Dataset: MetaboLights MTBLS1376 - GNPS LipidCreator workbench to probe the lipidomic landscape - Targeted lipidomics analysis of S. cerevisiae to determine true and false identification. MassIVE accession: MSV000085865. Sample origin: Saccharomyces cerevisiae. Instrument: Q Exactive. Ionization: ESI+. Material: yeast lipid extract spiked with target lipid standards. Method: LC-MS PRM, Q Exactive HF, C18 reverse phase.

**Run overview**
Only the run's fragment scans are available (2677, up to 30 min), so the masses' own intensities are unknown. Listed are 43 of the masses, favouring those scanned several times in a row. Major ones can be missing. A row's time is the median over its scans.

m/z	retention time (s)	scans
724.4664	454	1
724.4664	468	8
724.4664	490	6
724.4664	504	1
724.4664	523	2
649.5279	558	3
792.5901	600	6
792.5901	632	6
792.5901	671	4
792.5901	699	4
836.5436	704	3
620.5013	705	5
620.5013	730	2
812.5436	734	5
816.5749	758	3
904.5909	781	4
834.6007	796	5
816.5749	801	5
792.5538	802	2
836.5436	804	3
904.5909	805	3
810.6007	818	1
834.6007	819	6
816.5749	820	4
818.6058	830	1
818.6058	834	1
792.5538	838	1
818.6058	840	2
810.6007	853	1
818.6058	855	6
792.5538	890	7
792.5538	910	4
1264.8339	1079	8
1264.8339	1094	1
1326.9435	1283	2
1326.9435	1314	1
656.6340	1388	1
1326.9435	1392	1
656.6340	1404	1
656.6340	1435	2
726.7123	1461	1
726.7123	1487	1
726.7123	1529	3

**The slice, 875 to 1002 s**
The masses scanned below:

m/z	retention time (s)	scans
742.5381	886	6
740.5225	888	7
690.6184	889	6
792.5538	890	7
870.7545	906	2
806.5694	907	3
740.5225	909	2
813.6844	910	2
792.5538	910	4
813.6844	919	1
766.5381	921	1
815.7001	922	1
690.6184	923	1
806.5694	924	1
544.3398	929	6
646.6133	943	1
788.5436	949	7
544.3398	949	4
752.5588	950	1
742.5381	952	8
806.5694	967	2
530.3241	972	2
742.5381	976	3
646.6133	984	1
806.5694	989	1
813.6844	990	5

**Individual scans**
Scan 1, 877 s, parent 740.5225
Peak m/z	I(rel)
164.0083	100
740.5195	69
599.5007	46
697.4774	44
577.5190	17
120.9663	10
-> Ion C39H76NNaO8P+, likely [M+Na]+ of C39H76NO8P; structure open. Confidence 0.91. Likely class: Glycerophospholipids.
Fragment ions:
  740.5195 = precursor
  697.4774 = C37H71NaO8P+ (loss of C2H5N)
  599.5007 = C37H68NaO4+
  577.5190 = C37H69O4+
  164.0083 = C2H8NNaO4P+

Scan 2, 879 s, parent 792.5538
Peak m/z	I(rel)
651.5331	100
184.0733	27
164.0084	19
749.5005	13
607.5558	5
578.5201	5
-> Ion formula probably C43H80NNaO8P+. Confidence 0.82. Likely class: Glycerophospholipids.
Fragment ions:
  164.0084 = C2H8NNaO4P+

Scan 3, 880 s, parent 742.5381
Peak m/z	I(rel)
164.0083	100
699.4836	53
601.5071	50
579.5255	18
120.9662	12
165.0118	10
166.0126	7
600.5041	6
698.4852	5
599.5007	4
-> Ion formula probably C41H77NO8P+. The call may need more than this one scan.

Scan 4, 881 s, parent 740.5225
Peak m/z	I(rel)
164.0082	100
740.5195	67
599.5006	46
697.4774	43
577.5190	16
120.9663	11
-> Ion C39H76NNaO8P+, likely [M+Na]+ of C39H76NO8P; structure open. Confidence 0.92. Likely class: Glycerophospholipids.
Fragment ions:
  740.5195 = precursor
  697.4774 = C37H71NaO8P+ (loss of C2H5N)
  599.5006 = C37H68NaO4+
  577.5190 = C37H69O4+
  164.0082 = C2H8NNaO4P+

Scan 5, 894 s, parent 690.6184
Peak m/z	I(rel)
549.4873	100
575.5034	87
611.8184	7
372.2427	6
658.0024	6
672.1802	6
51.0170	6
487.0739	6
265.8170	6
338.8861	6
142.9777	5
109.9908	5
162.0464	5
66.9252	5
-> Reads as inorganic or metal-containing ion. This scan alone may not settle the call. Confidence 0.78.

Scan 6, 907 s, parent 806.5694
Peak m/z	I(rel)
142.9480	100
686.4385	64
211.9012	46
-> Ion formula probably C46H81NO8P+. Much of the strong signal is not assigned to this ion.

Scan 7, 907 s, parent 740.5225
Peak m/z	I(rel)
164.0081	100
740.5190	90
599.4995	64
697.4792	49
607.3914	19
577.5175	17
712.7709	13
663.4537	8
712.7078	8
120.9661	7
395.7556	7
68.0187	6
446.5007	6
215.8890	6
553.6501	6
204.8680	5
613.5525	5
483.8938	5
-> Ion formula probably C41H75NO8P+. This scan alone may not settle the call.

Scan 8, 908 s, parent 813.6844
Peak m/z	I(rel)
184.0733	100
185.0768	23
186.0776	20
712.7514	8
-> [M+H]+ of SM 42:2;O2, C47H93N2O6P (rule-based lipid annotation).
Fragment ions:
  184.0733 = C5H15NO4P+

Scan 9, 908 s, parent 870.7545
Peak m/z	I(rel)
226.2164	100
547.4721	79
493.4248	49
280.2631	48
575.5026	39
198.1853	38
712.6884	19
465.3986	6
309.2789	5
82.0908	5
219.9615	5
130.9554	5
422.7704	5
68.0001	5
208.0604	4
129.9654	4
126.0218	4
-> Ion formula probably C55H100NO6+. Confidence 0.89. Likely class: Glycerolipids.
Fragment ions:
  712.6884 = C52H88+•
  575.5026 = C37H67O4+
  547.4721 = C35H63O4+
  493.4248 = C31H57O4+
  309.2789 = C20H37O2+
  280.2631 = C18H34NO+
  226.2164 = C14H28NO+
  208.0604 = C10H10NO4+
  198.1853 = C12H24NO+

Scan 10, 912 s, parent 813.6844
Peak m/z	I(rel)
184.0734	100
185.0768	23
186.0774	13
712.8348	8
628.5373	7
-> sphingomyelin; SM 42:2;O2; C47H93N2O6P; [M+H]+.
Fragment ions:
  184.0734 = C5H15NO4P+

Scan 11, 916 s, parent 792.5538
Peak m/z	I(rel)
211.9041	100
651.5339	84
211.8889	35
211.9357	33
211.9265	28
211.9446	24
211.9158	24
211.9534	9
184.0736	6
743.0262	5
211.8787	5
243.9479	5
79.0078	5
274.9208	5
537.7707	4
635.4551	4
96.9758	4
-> Ion formula probably C45H79NO8P+. Much of the strong signal is not assigned to this ion.

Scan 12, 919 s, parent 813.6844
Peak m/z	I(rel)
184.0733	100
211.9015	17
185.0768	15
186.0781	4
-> SM 42:2;O2, C47H93N2O6P, [M+H]+; sphingomyelin by its class-specific fragments.
Fragment ions:
  184.0733 = C5H15NO4P+

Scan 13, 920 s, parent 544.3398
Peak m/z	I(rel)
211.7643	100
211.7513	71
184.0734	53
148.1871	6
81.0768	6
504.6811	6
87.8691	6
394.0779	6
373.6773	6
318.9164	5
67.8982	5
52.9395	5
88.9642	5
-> Ion formula probably C28H51NO7P+. This scan alone may not settle the call. Much of the strong signal is not assigned to this ion.

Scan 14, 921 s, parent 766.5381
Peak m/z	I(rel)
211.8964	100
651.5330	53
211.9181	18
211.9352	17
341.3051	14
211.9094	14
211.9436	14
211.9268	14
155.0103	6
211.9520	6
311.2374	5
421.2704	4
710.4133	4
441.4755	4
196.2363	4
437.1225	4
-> Ion formula probably C43H77NO8P+. Much of the strong signal is not assigned to this ion.

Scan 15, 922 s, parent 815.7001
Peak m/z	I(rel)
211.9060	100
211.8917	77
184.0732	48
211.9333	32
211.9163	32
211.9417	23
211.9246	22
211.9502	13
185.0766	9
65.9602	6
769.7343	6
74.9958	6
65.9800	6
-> The ion is C47H96N2O6P+. Much of the strong signal is not assigned to this ion.

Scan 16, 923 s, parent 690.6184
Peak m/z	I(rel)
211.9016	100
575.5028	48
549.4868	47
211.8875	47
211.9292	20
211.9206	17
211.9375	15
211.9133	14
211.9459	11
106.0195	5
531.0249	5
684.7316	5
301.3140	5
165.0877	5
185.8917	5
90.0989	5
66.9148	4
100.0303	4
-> Reads as inorganic or metal-containing ion. Confidence 0.80.

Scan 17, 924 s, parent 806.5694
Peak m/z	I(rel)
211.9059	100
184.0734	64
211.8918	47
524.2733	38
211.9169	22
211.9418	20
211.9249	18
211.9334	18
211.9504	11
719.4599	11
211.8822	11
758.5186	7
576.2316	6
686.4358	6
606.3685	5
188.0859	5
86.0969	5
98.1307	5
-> Level 3: PC 38:6 | C46H80NO8P | [M+H]+.
Fragment ions:
  184.0734 = C5H15NO4P+
  86.0969 = C5H12N+

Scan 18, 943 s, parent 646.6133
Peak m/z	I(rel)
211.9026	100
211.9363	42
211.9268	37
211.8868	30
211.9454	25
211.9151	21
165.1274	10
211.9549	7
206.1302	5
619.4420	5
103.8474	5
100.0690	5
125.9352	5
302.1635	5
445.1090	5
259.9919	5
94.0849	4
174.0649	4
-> Reads as inorganic or metal-containing ion. Confidence 0.80.

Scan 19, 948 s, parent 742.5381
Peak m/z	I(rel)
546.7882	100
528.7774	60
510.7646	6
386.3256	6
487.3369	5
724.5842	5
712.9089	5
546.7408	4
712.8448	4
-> Ion formula probably C41H77NO8P+. The call may need more than this one scan. Much of the strong signal is not assigned to this ion.

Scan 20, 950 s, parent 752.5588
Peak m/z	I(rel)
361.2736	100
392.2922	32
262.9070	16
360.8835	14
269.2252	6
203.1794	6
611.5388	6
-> [M+H]+ of PE O-38:5, C43H78NO7P. Confidence 0.95.
Fragment ions:
  611.5388 = C41H71O3+
  392.2922 = C20H43NO4P+
  361.2736 = C23H37O3+
  203.1794 = C15H23+

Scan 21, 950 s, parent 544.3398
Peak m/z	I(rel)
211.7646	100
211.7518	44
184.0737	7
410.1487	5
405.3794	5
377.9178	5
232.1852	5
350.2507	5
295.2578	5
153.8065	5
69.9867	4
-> Ion formula probably C28H51NO7P+. This scan alone may not settle the call. Much of the strong signal is not assigned to this ion.

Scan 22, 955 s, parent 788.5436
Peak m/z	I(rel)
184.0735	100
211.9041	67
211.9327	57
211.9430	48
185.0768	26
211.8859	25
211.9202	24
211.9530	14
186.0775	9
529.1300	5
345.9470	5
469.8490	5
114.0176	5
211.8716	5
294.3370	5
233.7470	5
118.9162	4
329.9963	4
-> The ion is C42H79NO10P+. This scan alone may not settle the call. Much of the strong signal is not assigned to this ion.

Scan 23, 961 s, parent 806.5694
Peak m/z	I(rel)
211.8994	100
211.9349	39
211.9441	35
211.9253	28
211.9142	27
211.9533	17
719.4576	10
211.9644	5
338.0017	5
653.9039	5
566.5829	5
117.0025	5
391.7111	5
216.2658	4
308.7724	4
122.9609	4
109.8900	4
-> Ion formula probably C46H81NO8P+. Much of the strong signal is not assigned to this ion.

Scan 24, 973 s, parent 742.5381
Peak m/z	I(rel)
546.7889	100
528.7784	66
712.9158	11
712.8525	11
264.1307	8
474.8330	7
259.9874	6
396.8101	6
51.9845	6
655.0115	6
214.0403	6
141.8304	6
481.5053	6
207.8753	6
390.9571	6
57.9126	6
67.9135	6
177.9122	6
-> Ion formula probably C41H77NO8P+. The call may need more than this one scan. Much of the strong signal is not assigned to this ion.

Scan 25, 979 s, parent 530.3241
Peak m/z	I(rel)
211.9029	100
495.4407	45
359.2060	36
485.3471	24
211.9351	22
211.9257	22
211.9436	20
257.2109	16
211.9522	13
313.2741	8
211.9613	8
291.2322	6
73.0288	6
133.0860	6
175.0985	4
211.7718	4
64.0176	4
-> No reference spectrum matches. No confident formula. Small ions: 133.0860 C6H13O3+, 73.0288 C3H5O2+.

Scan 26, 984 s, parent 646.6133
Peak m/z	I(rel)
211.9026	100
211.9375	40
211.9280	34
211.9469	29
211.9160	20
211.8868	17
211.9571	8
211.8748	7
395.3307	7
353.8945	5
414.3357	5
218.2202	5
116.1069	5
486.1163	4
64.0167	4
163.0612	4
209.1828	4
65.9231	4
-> Reads as inorganic or metal-containing ion. Confidence 0.80.

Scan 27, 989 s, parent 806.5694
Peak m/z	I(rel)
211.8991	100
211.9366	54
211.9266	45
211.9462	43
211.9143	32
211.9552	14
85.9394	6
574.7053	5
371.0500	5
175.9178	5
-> Ion formula probably C46H81NO8P+. Much of the strong signal is not assigned to this ion.

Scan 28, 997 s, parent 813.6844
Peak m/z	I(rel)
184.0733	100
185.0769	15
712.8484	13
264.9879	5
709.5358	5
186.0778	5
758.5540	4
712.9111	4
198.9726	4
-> [M+H]+ of SM 42:2;O2, C47H93N2O6P (rule-based lipid annotation).
Fragment ions:
  184.0733 = C5H15NO4P+

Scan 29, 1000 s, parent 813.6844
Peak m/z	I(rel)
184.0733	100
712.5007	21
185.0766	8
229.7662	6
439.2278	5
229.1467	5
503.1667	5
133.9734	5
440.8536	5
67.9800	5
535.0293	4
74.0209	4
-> Lipid: SM 42:2;O2 (C47H93N2O6P, [M+H]+). Only the total of carbons and double bonds is known.
Fragment ions:
  184.0733 = C5H15NO4P+

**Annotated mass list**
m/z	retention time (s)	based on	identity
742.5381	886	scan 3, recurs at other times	tentatively C41H77NO8P+ (perhaps background, or a peak's tail)
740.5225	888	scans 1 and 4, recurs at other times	probably C39H76NO8P [M+Na]+ (perhaps background, or a peak's tail)
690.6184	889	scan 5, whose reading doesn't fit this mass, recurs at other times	unassigned (perhaps background, or a peak's tail)
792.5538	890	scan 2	tentatively C43H80NNaO8P+
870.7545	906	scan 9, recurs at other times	tentatively C55H100NO6+ (perhaps background, or a peak's tail)
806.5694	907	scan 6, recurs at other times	tentatively C46H81NO8P+ (the spectrum may be mixed) (perhaps background, or a peak's tail)
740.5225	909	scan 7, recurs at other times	tentatively C41H75NO8P+ (perhaps background, or a peak's tail)
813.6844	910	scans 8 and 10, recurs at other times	SM 42:2;O2, C47H93N2O6P [M+H]+ (perhaps background, or a peak's tail)
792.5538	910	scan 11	tentatively C45H79NO8P+ (the spectrum may be mixed)
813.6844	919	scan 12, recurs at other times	SM 42:2;O2, C47H93N2O6P [M+H]+ (perhaps background, or a peak's tail)
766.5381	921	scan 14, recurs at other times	tentatively C43H77NO8P+ (the spectrum may be mixed) (perhaps background, or a peak's tail)
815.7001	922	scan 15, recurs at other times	probably C47H96N2O6P+ (the spectrum may be mixed) (perhaps background, or a peak's tail)
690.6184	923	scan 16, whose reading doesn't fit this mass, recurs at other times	unassigned (perhaps background, or a peak's tail)
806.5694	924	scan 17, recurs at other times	PC 38:6, C46H80NO8P [M+H]+ (perhaps background, or a peak's tail)
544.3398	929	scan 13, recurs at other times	tentatively C28H51NO7P+ (the spectrum may be mixed) (perhaps background, or a peak's tail)
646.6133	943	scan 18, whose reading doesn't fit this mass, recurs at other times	unassigned (perhaps background, or a peak's tail)
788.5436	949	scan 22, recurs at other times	probably C42H79NO10P+ (the spectrum may be mixed) (perhaps background, or a peak's tail)
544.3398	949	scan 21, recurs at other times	tentatively C28H51NO7P+ (the spectrum may be mixed) (perhaps background, or a peak's tail)
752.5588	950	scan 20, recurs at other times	PE O-38:5, C43H78NO7P [M+H]+ (perhaps background, or a peak's tail)
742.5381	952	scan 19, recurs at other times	tentatively C41H77NO8P+ (the spectrum may be mixed) (perhaps background, or a peak's tail)
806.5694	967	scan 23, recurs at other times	tentatively C46H81NO8P+ (the spectrum may be mixed) (perhaps background, or a peak's tail)
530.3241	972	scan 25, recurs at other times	unassigned (perhaps background, or a peak's tail)
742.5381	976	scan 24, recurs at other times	tentatively C41H77NO8P+ (the spectrum may be mixed) (perhaps background, or a peak's tail)
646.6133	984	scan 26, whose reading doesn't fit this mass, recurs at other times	unassigned (perhaps background, or a peak's tail)
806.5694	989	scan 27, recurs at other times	tentatively C46H81NO8P+ (the spectrum may be mixed) (perhaps background, or a peak's tail)
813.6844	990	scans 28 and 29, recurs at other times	SM 42:2;O2, C47H93N2O6P [M+H]+ (perhaps background, or a peak's tail)